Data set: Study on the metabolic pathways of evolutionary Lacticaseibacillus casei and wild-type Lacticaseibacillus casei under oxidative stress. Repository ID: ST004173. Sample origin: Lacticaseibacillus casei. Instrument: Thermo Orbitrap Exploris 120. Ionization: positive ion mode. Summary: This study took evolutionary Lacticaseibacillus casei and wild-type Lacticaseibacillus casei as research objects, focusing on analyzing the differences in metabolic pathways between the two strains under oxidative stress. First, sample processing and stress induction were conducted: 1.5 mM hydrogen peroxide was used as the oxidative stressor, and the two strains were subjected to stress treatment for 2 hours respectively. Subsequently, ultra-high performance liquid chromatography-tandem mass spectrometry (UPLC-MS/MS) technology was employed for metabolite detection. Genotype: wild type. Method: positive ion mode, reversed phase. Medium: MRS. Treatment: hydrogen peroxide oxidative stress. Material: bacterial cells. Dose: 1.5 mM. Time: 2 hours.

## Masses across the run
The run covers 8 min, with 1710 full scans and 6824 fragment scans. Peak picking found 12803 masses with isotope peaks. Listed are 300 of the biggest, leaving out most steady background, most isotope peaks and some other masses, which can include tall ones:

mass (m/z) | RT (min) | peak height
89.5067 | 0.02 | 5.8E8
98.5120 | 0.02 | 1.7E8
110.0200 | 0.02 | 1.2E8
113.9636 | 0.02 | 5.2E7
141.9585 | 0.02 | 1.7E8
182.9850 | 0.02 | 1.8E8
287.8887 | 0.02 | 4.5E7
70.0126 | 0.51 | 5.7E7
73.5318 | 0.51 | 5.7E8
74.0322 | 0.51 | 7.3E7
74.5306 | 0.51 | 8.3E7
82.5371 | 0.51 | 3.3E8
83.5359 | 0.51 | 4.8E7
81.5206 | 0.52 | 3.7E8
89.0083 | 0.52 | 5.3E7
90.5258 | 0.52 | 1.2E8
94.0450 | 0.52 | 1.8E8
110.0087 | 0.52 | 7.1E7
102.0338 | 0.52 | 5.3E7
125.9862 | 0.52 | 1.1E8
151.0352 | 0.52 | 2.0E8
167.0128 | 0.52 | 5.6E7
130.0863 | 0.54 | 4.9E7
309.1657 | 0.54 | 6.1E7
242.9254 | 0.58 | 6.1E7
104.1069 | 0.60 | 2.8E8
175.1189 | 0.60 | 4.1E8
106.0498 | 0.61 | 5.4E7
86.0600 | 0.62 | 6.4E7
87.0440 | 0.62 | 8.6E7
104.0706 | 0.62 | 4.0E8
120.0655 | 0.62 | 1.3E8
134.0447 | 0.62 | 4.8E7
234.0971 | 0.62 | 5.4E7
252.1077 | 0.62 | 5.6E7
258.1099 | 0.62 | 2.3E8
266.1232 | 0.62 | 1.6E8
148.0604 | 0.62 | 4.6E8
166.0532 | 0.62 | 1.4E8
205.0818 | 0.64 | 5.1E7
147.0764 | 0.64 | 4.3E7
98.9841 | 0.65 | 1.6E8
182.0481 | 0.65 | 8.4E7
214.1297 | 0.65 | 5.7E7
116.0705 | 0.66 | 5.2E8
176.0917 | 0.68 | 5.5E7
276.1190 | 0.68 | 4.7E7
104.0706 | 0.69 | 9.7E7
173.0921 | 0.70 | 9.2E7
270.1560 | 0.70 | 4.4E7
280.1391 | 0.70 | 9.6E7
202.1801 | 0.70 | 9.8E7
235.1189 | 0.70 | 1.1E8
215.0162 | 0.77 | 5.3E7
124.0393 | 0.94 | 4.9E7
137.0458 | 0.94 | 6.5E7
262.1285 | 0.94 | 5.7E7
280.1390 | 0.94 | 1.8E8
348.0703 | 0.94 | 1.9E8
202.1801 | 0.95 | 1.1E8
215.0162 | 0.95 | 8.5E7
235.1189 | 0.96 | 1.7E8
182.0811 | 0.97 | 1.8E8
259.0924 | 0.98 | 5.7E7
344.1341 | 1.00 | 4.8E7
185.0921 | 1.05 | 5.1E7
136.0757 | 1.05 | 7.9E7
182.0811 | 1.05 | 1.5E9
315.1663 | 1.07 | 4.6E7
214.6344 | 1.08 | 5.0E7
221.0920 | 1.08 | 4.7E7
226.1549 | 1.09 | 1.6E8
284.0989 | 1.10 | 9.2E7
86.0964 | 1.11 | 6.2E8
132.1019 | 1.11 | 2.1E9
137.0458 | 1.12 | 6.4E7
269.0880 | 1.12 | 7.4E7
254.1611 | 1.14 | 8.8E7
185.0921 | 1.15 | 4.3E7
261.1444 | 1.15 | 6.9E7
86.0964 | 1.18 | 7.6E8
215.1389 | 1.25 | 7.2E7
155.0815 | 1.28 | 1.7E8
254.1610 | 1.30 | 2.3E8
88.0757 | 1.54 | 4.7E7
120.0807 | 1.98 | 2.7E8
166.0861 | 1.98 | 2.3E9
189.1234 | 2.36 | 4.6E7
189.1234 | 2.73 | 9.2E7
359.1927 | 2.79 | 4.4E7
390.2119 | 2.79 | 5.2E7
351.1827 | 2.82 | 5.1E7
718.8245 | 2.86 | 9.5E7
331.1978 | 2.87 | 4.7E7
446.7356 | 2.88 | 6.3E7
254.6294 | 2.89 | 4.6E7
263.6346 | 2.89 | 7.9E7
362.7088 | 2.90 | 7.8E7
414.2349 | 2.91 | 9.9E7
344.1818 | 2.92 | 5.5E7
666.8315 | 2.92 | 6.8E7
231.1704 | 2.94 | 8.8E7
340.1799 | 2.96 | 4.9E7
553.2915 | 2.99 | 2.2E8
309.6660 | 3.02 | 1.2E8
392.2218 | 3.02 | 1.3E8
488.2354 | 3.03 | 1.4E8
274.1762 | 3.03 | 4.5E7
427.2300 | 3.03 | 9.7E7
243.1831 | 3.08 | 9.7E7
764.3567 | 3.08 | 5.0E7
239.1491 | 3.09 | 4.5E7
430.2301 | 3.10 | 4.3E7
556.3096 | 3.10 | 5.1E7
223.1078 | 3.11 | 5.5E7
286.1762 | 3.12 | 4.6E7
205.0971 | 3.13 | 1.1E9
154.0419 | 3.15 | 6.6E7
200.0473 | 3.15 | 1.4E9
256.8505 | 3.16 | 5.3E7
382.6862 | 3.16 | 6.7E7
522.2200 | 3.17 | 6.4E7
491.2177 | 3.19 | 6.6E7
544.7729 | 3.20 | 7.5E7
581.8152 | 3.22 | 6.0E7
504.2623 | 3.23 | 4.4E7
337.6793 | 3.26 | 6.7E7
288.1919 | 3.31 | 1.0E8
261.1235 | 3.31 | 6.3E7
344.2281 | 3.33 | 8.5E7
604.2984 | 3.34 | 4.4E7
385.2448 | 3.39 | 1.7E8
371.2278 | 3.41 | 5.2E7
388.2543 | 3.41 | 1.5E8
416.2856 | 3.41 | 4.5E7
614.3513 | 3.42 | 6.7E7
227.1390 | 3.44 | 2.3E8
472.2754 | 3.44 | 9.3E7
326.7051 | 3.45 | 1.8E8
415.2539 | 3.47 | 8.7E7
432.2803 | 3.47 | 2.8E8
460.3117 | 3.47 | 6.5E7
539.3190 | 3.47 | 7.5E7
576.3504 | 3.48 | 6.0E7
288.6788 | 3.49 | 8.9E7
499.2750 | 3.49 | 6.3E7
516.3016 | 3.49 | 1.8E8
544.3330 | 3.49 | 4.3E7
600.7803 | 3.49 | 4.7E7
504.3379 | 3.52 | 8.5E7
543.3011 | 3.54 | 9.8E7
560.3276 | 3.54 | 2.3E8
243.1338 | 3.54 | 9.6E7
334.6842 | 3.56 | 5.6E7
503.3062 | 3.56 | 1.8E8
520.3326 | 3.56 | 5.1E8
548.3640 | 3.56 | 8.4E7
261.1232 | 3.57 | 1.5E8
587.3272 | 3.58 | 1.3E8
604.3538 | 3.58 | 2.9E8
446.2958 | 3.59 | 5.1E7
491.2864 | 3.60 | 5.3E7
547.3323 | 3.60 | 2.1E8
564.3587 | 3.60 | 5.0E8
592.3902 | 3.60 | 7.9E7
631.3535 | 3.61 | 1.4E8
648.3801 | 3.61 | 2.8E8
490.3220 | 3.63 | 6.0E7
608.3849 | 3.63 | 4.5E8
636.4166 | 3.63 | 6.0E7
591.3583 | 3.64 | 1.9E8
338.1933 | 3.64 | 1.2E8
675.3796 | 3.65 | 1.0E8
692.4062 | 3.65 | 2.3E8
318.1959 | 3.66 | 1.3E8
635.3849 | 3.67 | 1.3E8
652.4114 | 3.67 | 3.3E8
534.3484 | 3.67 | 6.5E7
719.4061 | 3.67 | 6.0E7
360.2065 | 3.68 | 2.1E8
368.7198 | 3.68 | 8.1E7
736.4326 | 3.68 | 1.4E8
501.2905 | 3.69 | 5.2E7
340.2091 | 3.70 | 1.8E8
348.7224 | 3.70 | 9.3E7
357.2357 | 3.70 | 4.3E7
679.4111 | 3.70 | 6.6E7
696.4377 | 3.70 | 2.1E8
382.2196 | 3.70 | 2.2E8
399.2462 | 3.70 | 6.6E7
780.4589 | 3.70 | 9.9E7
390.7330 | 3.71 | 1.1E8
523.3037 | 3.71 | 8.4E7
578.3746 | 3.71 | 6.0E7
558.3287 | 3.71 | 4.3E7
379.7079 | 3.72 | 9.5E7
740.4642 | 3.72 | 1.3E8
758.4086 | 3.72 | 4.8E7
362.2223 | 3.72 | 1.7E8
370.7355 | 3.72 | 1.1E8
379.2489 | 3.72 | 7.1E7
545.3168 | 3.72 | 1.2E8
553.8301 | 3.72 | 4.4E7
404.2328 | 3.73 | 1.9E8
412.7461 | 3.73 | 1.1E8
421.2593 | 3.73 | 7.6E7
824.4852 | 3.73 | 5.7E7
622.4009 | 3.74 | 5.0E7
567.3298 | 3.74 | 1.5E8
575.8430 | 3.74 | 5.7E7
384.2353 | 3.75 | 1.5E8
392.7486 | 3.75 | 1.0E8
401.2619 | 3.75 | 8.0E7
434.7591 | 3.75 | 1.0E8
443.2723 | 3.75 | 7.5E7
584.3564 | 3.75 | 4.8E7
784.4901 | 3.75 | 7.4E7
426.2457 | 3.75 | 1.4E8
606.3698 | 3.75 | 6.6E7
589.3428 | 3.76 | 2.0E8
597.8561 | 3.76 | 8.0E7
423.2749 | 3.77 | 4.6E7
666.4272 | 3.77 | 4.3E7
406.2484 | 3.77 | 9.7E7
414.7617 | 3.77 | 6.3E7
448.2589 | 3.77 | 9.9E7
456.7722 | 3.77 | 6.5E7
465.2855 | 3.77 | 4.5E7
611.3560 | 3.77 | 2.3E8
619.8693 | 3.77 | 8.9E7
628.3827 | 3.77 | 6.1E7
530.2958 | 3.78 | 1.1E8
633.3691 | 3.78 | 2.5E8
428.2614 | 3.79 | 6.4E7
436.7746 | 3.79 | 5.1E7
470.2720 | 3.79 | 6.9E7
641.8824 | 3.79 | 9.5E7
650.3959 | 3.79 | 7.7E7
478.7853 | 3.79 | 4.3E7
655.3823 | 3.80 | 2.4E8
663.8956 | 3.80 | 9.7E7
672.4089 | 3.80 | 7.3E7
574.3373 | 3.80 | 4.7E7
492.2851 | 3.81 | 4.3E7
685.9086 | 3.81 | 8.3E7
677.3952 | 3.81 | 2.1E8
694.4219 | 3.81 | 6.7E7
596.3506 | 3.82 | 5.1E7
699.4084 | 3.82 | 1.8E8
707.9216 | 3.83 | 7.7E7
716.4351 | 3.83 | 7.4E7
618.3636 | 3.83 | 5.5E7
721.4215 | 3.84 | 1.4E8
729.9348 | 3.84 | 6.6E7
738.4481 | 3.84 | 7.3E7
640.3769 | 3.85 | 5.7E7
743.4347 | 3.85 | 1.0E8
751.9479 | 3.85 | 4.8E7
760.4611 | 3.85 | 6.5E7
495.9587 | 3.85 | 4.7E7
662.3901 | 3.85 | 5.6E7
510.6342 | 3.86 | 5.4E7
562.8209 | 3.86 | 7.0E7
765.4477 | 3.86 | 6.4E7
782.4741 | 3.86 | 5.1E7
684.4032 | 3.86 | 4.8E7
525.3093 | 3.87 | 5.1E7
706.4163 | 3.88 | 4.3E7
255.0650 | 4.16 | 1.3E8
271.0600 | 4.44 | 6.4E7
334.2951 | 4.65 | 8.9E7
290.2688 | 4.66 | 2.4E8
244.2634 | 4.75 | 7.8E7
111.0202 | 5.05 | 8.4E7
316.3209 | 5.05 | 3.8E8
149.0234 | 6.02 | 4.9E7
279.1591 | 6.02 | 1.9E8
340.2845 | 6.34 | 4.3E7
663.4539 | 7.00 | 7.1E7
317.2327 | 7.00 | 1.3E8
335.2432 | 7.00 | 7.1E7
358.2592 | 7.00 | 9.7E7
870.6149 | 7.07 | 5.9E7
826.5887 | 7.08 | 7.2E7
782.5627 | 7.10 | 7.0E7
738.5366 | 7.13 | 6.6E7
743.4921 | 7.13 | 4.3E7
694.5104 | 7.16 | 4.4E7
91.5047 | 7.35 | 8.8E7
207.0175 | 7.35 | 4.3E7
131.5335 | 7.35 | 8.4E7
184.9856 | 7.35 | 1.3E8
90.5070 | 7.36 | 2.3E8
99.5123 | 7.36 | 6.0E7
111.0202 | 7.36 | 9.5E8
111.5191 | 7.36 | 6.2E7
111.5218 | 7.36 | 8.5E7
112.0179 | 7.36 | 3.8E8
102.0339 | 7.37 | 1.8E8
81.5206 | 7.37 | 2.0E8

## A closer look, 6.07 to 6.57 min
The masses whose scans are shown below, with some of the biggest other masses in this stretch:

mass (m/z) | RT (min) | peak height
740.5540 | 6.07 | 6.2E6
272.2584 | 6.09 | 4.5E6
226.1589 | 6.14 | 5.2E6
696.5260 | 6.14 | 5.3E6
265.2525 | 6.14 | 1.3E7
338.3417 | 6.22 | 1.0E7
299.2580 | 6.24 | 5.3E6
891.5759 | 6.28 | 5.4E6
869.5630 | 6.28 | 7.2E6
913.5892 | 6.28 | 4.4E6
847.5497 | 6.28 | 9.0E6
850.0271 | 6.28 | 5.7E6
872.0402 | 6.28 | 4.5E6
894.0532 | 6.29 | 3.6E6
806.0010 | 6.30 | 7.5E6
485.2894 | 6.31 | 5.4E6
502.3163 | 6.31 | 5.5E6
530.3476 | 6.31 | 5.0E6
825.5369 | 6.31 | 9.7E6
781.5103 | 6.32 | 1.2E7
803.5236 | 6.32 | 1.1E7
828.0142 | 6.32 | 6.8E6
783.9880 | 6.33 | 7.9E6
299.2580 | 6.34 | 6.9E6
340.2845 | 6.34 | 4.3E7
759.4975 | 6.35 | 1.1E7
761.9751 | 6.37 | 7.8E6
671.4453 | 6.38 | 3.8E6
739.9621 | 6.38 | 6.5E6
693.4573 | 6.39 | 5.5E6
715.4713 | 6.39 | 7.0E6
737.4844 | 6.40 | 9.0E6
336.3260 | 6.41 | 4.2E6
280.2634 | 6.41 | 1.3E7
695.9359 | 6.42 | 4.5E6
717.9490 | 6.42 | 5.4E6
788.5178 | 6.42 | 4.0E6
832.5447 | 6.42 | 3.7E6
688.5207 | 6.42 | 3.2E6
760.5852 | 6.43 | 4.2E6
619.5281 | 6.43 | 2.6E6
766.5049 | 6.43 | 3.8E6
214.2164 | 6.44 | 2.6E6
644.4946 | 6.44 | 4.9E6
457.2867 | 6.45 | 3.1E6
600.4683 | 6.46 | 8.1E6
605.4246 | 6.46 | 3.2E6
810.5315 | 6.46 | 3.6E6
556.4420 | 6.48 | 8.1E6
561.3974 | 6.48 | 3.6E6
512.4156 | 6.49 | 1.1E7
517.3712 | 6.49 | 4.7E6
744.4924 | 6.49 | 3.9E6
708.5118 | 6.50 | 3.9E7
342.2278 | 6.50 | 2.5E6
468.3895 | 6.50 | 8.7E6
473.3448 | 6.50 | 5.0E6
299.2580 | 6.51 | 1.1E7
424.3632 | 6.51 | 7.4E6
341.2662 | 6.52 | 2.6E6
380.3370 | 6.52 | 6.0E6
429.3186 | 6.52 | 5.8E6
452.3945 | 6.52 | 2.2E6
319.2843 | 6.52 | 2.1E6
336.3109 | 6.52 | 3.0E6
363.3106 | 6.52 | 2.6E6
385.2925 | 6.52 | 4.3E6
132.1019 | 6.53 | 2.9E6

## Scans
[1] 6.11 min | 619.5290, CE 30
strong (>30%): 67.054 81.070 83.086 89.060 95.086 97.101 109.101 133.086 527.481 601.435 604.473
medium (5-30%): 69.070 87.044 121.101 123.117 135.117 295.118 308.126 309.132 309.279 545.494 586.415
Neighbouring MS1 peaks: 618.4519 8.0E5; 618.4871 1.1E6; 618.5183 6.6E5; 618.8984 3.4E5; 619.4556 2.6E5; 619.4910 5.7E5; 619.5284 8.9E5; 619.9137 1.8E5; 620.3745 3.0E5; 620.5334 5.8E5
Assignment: Tentative composition C39H71O5+. The call may need more than this one scan. The spectrum may be mixed.
Assigned peaks: 545.494: C36H65O3+; 527.481: C36H63O2+; 309.279: C20H37O2+; 135.117: C10H15+; 123.117: C9H15+; 121.101: C9H13+; 109.101: C8H13+; 97.101: C7H13+; 95.086: C7H11+; 87.044: C4H7O2+; 83.086: C6H11+; 81.070: C6H9+; 69.070: C5H9+; 67.054: C5H7+

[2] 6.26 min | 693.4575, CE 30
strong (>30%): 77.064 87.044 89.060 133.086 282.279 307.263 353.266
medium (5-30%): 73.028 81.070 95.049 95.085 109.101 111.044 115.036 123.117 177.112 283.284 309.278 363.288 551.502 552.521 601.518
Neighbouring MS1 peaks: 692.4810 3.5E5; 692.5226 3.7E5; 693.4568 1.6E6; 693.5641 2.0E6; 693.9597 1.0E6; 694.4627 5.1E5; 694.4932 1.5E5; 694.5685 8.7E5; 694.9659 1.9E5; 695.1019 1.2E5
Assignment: By mass alone: 133.086 C6H13O3+, 123.117 C9H15+, 111.044 C6H7O2+, 109.101 C8H13+, 95.085 C7H11+, 95.049 C6H7O+, 89.060 C4H9O2+, 87.044 C4H7O2+, 81.070 C6H9+, 73.028 C3H5O2+. Often a marker: 133.086 (polyethylene glycol unit), 89.060 (polyethylene glycol unit); isomers are possible. The spectrum may be mixed.

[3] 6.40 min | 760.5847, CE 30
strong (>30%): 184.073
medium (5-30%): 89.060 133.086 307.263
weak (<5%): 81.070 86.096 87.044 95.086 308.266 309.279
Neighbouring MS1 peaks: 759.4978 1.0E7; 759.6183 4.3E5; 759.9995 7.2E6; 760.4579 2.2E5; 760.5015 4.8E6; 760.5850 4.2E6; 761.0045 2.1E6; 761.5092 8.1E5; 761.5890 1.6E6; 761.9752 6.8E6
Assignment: Ion C42H83NO8P+, likely [M+H]+ of C42H82NO8P; structure open. Likely class: Glycerophospholipids. This scan alone may not settle the call. The spectrum may be mixed.
Assigned peaks: 307.263: C20H35O2+; 184.073: C5H15NO4P+; 87.044: C4H7O2+

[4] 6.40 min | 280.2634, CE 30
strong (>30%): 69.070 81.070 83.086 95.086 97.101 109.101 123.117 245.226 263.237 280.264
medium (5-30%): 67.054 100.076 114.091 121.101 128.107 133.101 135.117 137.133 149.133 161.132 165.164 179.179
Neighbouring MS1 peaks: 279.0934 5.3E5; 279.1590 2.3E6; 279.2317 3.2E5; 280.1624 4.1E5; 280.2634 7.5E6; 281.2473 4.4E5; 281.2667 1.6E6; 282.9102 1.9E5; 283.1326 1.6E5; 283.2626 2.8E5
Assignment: A weak lead: FA 18:2 amide, C18H33NO, [M+H]+.
Assigned peaks: 280.264: C18H34NO+ (precursor); 263.237: C18H31O+; 245.226: C18H29+; 179.179: C13H23+; 165.164: C12H21+; 149.133: C11H17+; 137.133: C10H17+; 135.117: C10H15+; 133.101: C10H13+; 128.107: C7H14NO+; 123.117: C9H15+; 121.101: C9H13+; 114.091: C6H12NO+; 109.101: C8H13+; 100.076: C5H10NO+; 97.101: C7H13+; 95.086: C7H11+; 83.086: C6H11+; 81.070: C6H9+; 69.070: C5H9+; 67.054: C5H7+

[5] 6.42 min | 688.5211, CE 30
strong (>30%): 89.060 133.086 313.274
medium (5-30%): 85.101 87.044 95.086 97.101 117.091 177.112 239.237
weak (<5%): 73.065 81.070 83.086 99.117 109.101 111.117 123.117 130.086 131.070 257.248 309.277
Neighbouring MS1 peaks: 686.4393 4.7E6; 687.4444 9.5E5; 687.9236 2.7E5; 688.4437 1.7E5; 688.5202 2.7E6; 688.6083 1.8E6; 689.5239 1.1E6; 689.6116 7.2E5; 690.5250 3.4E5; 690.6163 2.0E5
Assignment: Ion C34H74NO12+, likely [M+NH4]+ of C34H70O12; structure open. Likely class: Organooxygen compounds.
Assigned peaks: 313.274: C19H37O3+; 239.237: C16H31O+; 177.112: C8H17O4+; 133.086: C6H13O3+; 117.091: C6H13O2+; 109.101: C8H13+; 97.101: C7H13+; 95.086: C7H11+; 89.060: C4H9O2+; 87.044: C4H7O2+; 85.101: C6H13+; 83.086: C6H11+; 73.065: C4H9O+
Possible structures for C34H70O12 [M+NH4]+ (probability): CCCCCCCCCCCCOCCOCCOCCOCCOCCOCCOCCOCCOCCOCCOCCO (46%); CCCCCCCCCCOCC(C)OCC(C)OCCOCCOCCOCCOCCOCCOCCOCCOCCO (in silico) (6%); not listed (48%)

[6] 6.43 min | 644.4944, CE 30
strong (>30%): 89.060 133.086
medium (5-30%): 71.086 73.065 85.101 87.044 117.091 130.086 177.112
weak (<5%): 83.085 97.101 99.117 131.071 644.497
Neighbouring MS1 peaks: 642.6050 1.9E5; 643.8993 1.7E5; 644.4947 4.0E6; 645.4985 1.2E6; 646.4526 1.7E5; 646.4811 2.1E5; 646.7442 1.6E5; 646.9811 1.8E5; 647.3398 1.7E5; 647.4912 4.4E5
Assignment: [M+NH4]+ of C32H66O11; a weak lead is CCCCCCCCCCCCOCCOCCOCCOCCOCCOCCOCCOCCOCCOCCO or something close to it. Likely class: Organooxygen compounds.
Assigned peaks: 644.497: C32H70NO11+ (precursor); 177.112: C8H17O4+; 133.086: C6H13O3+; 117.091: C6H13O2+; 89.060: C4H9O2+; 87.044: C4H7O2+; 85.101: C6H13+; 73.065: C4H9O+; 71.086: C5H11+

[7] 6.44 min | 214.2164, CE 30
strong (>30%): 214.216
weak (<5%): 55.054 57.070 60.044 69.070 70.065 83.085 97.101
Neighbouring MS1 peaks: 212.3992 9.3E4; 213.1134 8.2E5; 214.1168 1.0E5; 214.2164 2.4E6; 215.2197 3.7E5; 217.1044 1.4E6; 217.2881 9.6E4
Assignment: Ion C13H28NO+, likely [M+H]+ of C13H27NO; structure open.
Assigned peaks: 214.216: C13H28NO+ (precursor); 97.101: C7H13+; 83.085: C6H11+; 70.065: C4H8N+; 69.070: C5H9+; 60.044: C2H6NO+; 57.070: C4H9+; 55.054: C4H7+

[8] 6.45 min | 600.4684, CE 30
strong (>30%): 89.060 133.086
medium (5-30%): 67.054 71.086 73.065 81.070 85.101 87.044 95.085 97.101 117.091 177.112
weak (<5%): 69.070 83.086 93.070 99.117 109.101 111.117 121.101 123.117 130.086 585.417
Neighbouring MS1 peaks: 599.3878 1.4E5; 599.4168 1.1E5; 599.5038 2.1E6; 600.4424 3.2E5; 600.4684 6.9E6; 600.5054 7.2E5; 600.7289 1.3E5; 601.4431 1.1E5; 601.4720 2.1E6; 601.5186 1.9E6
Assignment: [M+NH4]+ of C30H62O10. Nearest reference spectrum Polidocanol, CCCCCCCCCCCCOCCOCCOCCOCCOCCOCCOCCOCCOCCO; the fit is partial, so an isomer is as likely. Chain, branch and double-bond positions are not determined.
Assigned peaks: 177.112: C8H17O4+; 133.086: C6H13O3+; 117.091: C6H13O2+; 111.117: C8H15+; 99.117: C7H15+; 97.101: C7H13+; 89.060: C4H9O2+; 87.044: C4H7O2+; 85.101: C6H13+; 83.086: C6H11+; 73.065: C4H9O+; 71.086: C5H11+; 69.070: C5H9+

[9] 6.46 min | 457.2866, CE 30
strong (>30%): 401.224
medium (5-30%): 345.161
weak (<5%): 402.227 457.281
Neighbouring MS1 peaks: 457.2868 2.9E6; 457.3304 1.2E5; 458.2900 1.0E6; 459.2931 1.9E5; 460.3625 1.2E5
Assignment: Tentative composition C28H42O3P+. This scan alone may not settle the call.
Assigned peaks: 401.224: C24H34O3P+; 345.161: C20H26O3P+
Possible structures for C28H41O3P [M+H]+ (probability): CC(C)(C)c1cc(C(C)(C)C)c2op(O)oc3c(C(C)(C)C)cc(C(C)(C)C)cc3c2c1 (17%); not listed (83%)

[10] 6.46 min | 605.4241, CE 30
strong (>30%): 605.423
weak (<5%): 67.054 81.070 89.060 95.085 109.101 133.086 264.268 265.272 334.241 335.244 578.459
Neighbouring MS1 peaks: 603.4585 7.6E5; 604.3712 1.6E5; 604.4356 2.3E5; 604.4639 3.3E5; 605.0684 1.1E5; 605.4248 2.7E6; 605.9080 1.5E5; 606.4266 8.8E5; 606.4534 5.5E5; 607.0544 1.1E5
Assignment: Appears at about the same time as scan 8, and together they fit one molecule, C30H62O10, as [M+NH4]+ there and [M+Na]+ here. The ion is then C30H62NaO10+.
Assigned peaks: 605.423: C30H62NaO10+ (precursor); 133.086: C6H13O3+; 109.101: C8H13+; 95.085: C7H11+; 89.060: C4H9O2+; 81.070: C6H9+; 67.054: C5H7+

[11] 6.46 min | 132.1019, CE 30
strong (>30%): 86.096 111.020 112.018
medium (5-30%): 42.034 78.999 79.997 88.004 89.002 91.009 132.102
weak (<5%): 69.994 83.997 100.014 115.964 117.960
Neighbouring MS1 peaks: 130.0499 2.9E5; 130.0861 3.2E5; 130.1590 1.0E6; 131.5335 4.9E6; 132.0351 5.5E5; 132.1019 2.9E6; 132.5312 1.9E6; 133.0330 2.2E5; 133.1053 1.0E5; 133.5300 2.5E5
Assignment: Ion formula C6H14NO2+; adduct and structure open. Some main peaks are unassigned, so the spectrum may be mixed. The spectrum may be mixed.

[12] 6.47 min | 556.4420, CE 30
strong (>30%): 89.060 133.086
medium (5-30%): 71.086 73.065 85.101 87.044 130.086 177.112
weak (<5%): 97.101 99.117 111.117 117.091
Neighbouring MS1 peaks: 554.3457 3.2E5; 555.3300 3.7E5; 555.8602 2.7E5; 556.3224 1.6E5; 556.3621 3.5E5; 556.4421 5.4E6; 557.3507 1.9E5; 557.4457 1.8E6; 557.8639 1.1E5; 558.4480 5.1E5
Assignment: [M+NH4]+ of C28H58O9; probably Octaethylene glycol monododecyl ether, CCCCCCCCCCCCOCCOCCOCCOCCOCCOCCOCCOCCO or a near isomer. Likely class: Organooxygen compounds.
Assigned peaks: 177.112: C8H17O4+; 133.086: C6H13O3+; 89.060: C4H9O2+; 87.044: C4H7O2+; 85.101: C6H13+; 73.065: C4H9O+; 71.086: C5H11+

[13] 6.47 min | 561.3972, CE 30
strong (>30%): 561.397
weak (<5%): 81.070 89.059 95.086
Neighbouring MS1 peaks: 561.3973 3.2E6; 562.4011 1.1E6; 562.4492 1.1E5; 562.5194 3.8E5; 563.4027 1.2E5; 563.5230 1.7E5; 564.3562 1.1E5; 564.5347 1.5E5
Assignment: Appears at about the same time as scan 12, and together they fit one molecule, C28H58O9, as [M+NH4]+ there and [M+Na]+ here. [M+Na]+ of C28H58O9; a weak lead is Octaethylene glycol monododecyl ether, CCCCCCCCCCCCOCCOCCOCCOCCOCCOCCOCCOCCO or something close to it. Likely class: Organooxygen compounds. This ion alone may not settle the call.
Assigned peaks: 561.397: C28H58NaO9+ (precursor); 95.086: C7H11+; 89.059: C4H9O2+; 81.070: C6H9+

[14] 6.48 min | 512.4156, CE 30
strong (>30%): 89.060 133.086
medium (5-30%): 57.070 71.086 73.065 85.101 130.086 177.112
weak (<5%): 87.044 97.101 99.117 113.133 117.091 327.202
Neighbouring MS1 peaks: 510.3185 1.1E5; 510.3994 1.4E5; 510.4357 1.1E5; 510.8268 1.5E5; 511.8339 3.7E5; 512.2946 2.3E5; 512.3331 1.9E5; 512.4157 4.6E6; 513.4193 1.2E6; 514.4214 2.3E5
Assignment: Ion formula C26H58NO8+; adduct and structure open. Likely class: Organooxygen compounds.
Assigned peaks: 177.112: C8H17O4+; 133.086: C6H13O3+; 89.060: C4H9O2+; 87.044: C4H7O2+; 85.101: C6H13+; 73.065: C4H9O+; 71.086: C5H11+; 57.070: C4H9+

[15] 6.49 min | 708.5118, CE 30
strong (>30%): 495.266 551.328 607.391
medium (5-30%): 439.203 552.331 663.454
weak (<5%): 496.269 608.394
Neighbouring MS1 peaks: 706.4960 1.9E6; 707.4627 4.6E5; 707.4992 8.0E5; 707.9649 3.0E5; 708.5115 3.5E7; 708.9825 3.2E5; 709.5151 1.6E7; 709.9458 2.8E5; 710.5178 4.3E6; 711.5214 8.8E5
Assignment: Tentative formulas, best first: C44H71NO4P+ 0.29.

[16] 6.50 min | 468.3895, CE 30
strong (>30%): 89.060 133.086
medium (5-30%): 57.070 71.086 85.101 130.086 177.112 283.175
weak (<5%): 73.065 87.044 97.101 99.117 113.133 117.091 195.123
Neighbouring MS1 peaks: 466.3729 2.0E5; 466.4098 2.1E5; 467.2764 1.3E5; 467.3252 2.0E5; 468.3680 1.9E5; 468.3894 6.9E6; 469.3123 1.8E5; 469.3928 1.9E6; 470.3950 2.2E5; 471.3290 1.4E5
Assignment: Ion C24H54NO7+, likely [M+NH4]+ of C24H50O7; structure open. Likely class: Organooxygen compounds.
Assigned peaks: 283.175: C12H27O7+; 85.101: C6H13+; 73.065: C4H9O+; 71.086: C5H11+; 57.070: C4H9+
Possible structures for C24H50O7 [M+NH4]+ (probability): Hexaethylene glycol monododecyl ether, CCCCCCCCCCCCOCCOCCOCCOCCOCCOCCO (56%); not listed (44%)

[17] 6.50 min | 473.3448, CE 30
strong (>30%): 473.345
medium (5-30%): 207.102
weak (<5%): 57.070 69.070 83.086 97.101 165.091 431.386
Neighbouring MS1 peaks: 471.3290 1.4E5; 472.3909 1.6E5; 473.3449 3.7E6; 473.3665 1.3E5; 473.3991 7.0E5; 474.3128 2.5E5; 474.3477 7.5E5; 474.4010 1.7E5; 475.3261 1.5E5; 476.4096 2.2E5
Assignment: Appears at about the same time as scan 16, and the two masses fit one molecule, C24H50O7, as [M+NH4]+ there and [M+Na]+ here. That would make the ion C24H50NaO7+.

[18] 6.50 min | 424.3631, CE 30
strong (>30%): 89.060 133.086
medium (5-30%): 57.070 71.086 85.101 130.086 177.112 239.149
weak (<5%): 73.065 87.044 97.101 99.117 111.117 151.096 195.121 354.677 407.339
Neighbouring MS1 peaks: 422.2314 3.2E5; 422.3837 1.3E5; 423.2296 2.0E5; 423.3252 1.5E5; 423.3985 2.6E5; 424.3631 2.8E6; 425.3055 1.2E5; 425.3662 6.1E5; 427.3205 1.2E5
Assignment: [M+NH4]+ of C22H46O6; a weak lead is Laureth-5, CCCCCCCCCCCCOCCOCCOCCOCCOCCO or something close to it. Likely class: Organooxygen compounds.
Assigned peaks: 239.149: C10H23O6+; 85.101: C6H13+; 73.065: C4H9O+; 71.086: C5H11+; 57.070: C4H9+

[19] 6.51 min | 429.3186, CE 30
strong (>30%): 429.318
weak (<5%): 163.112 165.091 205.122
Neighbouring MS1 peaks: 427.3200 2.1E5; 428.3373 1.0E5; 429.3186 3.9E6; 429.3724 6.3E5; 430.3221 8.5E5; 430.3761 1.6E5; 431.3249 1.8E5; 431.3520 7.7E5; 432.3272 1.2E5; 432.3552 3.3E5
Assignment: Comes out with scan 18, and the two masses fit one molecule, C22H46O6, as [M+NH4]+ there and [M+Na]+ here. [M+Na]+ of C22H46O6; a weak lead is Laureth-5, CCCCCCCCCCCCOCCOCCOCCOCCOCCO or something close to it. Likely class: Organooxygen compounds. This ion alone may not settle the call.
Assigned peaks: 429.318: C22H46NaO6+ (precursor); 165.091: C10H13O2+; 163.112: C11H15O+

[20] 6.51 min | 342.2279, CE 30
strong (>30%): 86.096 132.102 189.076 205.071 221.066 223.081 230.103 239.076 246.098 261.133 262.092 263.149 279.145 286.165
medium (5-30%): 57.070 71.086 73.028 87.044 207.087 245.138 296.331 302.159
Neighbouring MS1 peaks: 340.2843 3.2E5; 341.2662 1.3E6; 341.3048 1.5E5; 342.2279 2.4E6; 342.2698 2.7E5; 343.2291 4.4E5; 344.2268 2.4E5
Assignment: Tentative composition C18H32NO5+. The call may need more than this one scan.

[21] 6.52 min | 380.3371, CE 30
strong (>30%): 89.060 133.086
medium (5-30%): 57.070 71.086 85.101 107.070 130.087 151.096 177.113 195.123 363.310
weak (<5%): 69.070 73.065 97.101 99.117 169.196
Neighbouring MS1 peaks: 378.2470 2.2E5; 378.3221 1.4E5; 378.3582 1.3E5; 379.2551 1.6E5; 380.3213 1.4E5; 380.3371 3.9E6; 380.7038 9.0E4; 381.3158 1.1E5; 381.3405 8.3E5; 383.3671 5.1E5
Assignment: [M+NH4]+ of C20H42O5; probably 3,6,9,12-Tetraoxatetracosan-1-ol, CCCCCCCCCCCCOCCOCCOCCOCCO or a near isomer. Likely class: Organooxygen compounds.
Assigned peaks: 363.310: C20H43O5+; 195.123: C8H19O5+; 151.096: C6H15O4+; 107.070: C4H11O3+; 85.101: C6H13+; 71.086: C5H11+; 57.070: C4H9+

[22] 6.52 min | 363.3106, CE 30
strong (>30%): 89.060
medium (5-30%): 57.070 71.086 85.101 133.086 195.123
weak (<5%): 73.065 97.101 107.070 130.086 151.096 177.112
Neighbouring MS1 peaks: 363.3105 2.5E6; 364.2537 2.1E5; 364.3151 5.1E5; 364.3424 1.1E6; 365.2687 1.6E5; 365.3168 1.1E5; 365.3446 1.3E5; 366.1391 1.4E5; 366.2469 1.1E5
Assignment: Appears at about the same time as scan 21, and the two masses fit one molecule, C20H42O5, as [M+NH4]+ there and [M+H]+ here. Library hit: 3,6,9,12-Tetraoxatetracosan-1-ol; C20H42O5; [M+H]+; CCCCCCCCCCCCOCCOCCOCCOCCO. Chain, branch and double-bond positions are not determined.
Assigned peaks: 195.123: C8H19O5+; 151.096: C6H15O4+; 107.070: C4H11O3+; 97.101: C7H13+; 85.101: C6H13+; 73.065: C4H9O+; 71.086: C5H11+; 57.070: C4H9+

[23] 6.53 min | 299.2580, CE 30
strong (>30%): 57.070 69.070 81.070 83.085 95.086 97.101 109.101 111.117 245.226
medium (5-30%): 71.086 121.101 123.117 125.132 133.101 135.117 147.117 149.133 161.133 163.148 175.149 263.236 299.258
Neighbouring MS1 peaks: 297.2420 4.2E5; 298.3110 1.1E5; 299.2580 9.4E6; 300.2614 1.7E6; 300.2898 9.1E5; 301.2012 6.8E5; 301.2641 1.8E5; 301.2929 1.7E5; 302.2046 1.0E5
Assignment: Ion formula C18H35O3+; adduct and structure open.
Assigned peaks: 299.258: C18H35O3+ (precursor); 263.236: C18H31O+; 245.226: C18H29+; 163.148: C12H19+; 161.133: C12H17+; 149.133: C11H17+; 147.117: C11H15+; 135.117: C10H15+; 133.101: C10H13+; 125.132: C9H17+; 123.117: C9H15+; 121.101: C9H13+; 111.117: C8H15+; 109.101: C8H13+; 97.101: C7H13+; 95.086: C7H11+; 83.085: C6H11+; 81.070: C6H9+; 71.086: C5H11+; 69.070: C5H9+; 57.070: C4H9+

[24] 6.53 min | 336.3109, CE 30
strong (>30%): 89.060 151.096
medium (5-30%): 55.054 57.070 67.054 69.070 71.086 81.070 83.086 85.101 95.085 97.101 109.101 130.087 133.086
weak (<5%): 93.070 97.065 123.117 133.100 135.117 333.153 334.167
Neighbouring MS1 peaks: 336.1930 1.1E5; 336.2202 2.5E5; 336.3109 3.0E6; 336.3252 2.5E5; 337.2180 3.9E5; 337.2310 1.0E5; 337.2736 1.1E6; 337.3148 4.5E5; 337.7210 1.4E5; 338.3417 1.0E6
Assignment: [M+NH4]+ of C18H38O4; probably Triethylene Glycol Monododecyl Ether, CCCCCCCCCCCCOCCOCCOCCO or a near isomer. Likely class: Organooxygen compounds.
Assigned peaks: 151.096: C6H15O4+; 135.117: C10H15+; 123.117: C9H15+; 109.101: C8H13+; 97.101: C7H13+; 95.085: C7H11+; 93.070: C7H9+; 85.101: C6H13+; 83.086: C6H11+; 81.070: C6H9+; 71.086: C5H11+; 69.070: C5H9+; 67.054: C5H7+; 57.070: C4H9+; 55.054: C4H7+

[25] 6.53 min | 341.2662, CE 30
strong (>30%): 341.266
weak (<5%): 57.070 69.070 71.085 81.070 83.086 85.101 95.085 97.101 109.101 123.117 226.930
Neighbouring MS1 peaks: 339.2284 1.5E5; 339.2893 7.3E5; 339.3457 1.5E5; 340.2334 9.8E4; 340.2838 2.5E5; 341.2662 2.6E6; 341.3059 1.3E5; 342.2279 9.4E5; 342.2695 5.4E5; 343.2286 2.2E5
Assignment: Appears at about the same time as scan 24, and together they fit one molecule, C18H38O4, as [M+NH4]+ there and [M+Na]+ here. [M+Na]+ of C18H38O4; probably Triethylene Glycol Monododecyl Ether, CCCCCCCCCCCCOCCOCCOCCO or a near isomer. Likely class: Organooxygen compounds. This ion alone may not settle the call.
Assigned peaks: 341.266: C18H38NaO4+ (precursor); 123.117: C9H15+; 109.101: C8H13+; 97.101: C7H13+; 95.085: C7H11+; 85.101: C6H13+; 83.086: C6H11+; 81.070: C6H9+; 71.085: C5H11+; 69.070: C5H9+; 57.070: C4H9+

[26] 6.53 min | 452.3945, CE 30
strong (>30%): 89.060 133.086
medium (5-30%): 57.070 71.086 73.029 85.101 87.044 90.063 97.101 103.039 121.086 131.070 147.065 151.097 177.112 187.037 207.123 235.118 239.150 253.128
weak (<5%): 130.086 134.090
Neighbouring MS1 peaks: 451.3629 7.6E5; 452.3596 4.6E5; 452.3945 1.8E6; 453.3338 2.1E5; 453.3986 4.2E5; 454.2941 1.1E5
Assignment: Ion C24H54NO6+, likely [M+NH4]+ of C24H50O6; structure open.
Assigned peaks: 239.150: C10H23O6+; 207.123: C9H19O5+; 151.097: C6H15O4+; 147.065: C6H11O4+; 131.070: C6H11O3+; 121.086: C5H13O3+; 103.039: C4H7O3+; 97.101: C7H13+; 87.044: C4H7O2+; 85.101: C6H13+; 73.029: C3H5O2+; 71.086: C5H11+; 57.070: C4H9+
Possible structures for C24H50O6 [M+NH4]+ (probability): CCCCCCCCCCCCCCOCCOCCOCCOCCOCCO (53%); not listed (47%)

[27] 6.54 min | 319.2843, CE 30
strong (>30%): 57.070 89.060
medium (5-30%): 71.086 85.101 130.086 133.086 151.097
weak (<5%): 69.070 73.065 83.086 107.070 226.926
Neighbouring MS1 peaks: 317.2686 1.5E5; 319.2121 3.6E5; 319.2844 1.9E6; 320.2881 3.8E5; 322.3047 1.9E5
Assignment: Elutes with scan 24, and together they fit one molecule, C18H38O4, as [M+NH4]+ there and [M+H]+ here. [M+H]+ of Triethylene Glycol Monododecyl Ether (C18H38O4); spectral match. CCCCCCCCCCCCOCCOCCOCCO The spectrum does not place double bonds or branches.
Assigned peaks: 151.097: C6H15O4+; 107.070: C4H11O3+; 85.101: C6H13+; 73.065: C4H9O+; 71.086: C5H11+; 57.070: C4H9+

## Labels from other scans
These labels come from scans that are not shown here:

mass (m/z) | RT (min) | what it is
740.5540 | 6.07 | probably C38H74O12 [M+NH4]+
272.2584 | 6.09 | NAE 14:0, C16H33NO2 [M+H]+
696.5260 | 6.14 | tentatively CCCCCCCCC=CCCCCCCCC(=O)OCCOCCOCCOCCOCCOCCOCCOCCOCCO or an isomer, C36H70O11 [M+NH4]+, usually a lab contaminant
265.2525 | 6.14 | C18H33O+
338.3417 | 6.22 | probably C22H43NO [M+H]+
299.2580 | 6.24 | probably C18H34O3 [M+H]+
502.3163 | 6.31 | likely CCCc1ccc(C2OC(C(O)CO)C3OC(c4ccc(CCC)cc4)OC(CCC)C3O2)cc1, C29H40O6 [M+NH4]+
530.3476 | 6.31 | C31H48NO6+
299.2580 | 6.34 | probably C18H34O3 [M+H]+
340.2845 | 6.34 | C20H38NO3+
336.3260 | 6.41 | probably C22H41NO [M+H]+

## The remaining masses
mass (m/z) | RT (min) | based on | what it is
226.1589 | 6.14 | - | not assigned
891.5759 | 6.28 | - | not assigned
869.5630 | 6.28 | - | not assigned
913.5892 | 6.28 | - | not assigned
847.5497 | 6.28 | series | likely an ethoxylated polymer, in a series 44.026 Da apart in neutral mass
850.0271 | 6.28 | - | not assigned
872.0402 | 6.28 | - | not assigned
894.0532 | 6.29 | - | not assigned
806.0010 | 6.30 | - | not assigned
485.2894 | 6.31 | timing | probably [M+H]+ of the molecule that gives 502.3163 (C29H40O6)
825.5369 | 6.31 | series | likely an ethoxylated polymer, in a series 44.026 Da apart in neutral mass
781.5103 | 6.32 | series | likely an ethoxylated polymer, in a series 44.026 Da apart in neutral mass
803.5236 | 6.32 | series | likely an ethoxylated polymer, in a series 44.026 Da apart in neutral mass
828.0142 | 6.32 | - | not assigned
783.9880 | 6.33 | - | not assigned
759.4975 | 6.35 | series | likely an ethoxylated polymer, in a series 44.026 Da apart in neutral mass
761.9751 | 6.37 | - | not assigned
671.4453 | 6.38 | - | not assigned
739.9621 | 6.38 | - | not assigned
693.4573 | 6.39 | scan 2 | not assigned
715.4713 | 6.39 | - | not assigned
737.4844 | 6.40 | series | likely an ethoxylated polymer, in a series 44.026 Da apart in neutral mass
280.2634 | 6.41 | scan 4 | tentatively FA 18:2 amide, C18H33NO [M+H]+
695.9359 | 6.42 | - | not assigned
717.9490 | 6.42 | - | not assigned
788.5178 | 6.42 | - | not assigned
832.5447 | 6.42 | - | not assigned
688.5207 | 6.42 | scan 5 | probably C34H70O12 [M+NH4]+
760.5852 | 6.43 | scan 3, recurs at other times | probably C42H82NO8P [M+H]+ (the spectrum may be mixed) (perhaps background, or a peak's tail)
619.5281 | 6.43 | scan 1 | tentatively C39H71O5+ (the spectrum may be mixed)
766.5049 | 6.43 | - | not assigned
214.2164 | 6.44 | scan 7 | probably C13H27NO [M+H]+
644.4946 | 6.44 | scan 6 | tentatively CCCCCCCCCCCCOCCOCCOCCOCCOCCOCCOCCOCCOCCOCCO or an isomer, C32H66O11 [M+NH4]+, usually a lab contaminant
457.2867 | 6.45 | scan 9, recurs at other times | tentatively C28H42O3P+ (perhaps background, or a peak's tail)
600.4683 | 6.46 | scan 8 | tentatively Polidocanol or an isomer, C30H62O10 [M+NH4]+, usually a lab contaminant
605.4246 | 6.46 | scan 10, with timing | probably [M+Na]+ of the molecule that gives 600.4683 (tentatively Polidocanol or an isomer), usually a lab contaminant
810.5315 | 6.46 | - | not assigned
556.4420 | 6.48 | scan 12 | likely Octaethylene glycol monododecyl ether or an isomer, C28H58O9 [M+NH4]+, usually a lab contaminant
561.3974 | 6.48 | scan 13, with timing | probably [M+Na]+ of the molecule that gives 556.4420 (likely Octaethylene glycol monododecyl ether or an isomer), usually a lab contaminant
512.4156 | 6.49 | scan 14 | C26H58NO8+, in a PEG-type series, so probably a contaminant
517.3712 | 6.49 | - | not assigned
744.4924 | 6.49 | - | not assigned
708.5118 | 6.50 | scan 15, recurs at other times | not assigned (perhaps background, or a peak's tail)
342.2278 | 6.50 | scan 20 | tentatively C18H32NO5+
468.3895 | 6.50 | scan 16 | probably C24H50O7 [M+NH4]+, in a PEG-type series, so probably a contaminant
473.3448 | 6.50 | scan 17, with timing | probably [M+Na]+ of the molecule that gives 468.3895 (C24H50O7), in a PEG-type series, so probably a contaminant
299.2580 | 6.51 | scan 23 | C18H35O3+
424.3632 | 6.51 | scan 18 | tentatively Laureth-5 or an isomer, C22H46O6 [M+NH4]+, usually a lab contaminant
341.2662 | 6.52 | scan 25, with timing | probably [M+Na]+ of the molecule that gives 336.3109 (likely Triethylene Glycol Monododecyl Ether or an isomer), usually a lab contaminant
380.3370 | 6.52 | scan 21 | likely 3,6,9,12-Tetraoxatetracosan-1-ol or an isomer, C20H42O5 [M+NH4]+, usually a lab contaminant
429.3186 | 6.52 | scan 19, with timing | probably [M+Na]+ of the molecule that gives 424.3632 (tentatively Laureth-5 or an isomer), usually a lab contaminant
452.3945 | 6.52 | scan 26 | probably C24H50O6 [M+NH4]+
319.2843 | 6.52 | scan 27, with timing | probably [M+H]+ of the molecule that gives 336.3109 (likely Triethylene Glycol Monododecyl Ether or an isomer), usually a lab contaminant
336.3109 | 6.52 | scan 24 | likely Triethylene Glycol Monododecyl Ether or an isomer, C18H38O4 [M+NH4]+, usually a lab contaminant
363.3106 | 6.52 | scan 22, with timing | probably [M+H]+ of the molecule that gives 380.3370 (likely 3,6,9,12-Tetraoxatetracosan-1-ol or an isomer), usually a lab contaminant
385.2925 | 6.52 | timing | probably [M+Na]+ of the molecule that gives 380.3370 (likely 3,6,9,12-Tetraoxatetracosan-1-ol or an isomer), usually a lab contaminant
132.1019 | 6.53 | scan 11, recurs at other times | probably C6H14NO2+ (the spectrum may be mixed) (perhaps background, or a peak's tail)

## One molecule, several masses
- At 6.31 min, 2 masses probably come from one molecule, likely CCCc1ccc(C2OC(C(O)CO)C3OC(c4ccc(CCC)cc4)OC(CCC)C3O2)cc1 (C29H40O6): 502.3163 [M+NH4]+ and 485.2894 [M+H]+.
- At 6.46 min, 2 masses probably come from one molecule, tentatively Polidocanol or an isomer (C30H62O10), usually a lab contaminant: 600.4683 [M+NH4]+ and 605.4246 [M+Na]+.
- At 6.48 min, 2 masses probably come from one molecule, likely Octaethylene glycol monododecyl ether or an isomer (C28H58O9), usually a lab contaminant: 556.4420 [M+NH4]+ and 561.3974 [M+Na]+.
- At 6.50 min, 2 masses probably come from one molecule, C24H50O7, in a PEG-type series, so probably a contaminant: 468.3895 [M+NH4]+ and 473.3448 [M+Na]+.
- At 6.51 min, 2 masses probably come from one molecule, tentatively Laureth-5 or an isomer (C22H46O6), usually a lab contaminant: 424.3632 [M+NH4]+ and 429.3186 [M+Na]+.
- At 6.52 min, 3 masses probably come from one molecule, likely 3,6,9,12-Tetraoxatetracosan-1-ol or an isomer (C20H42O5), usually a lab contaminant: 380.3370 [M+NH4]+, 363.3106 [M+H]+ and 385.2925 [M+Na]+.
- At 6.52 min, 3 masses probably come from one molecule, likely Triethylene Glycol Monododecyl Ether or an isomer (C18H38O4), usually a lab contaminant: 336.3109 [M+NH4]+, 319.2843 [M+H]+ and 341.2662 [M+Na]+.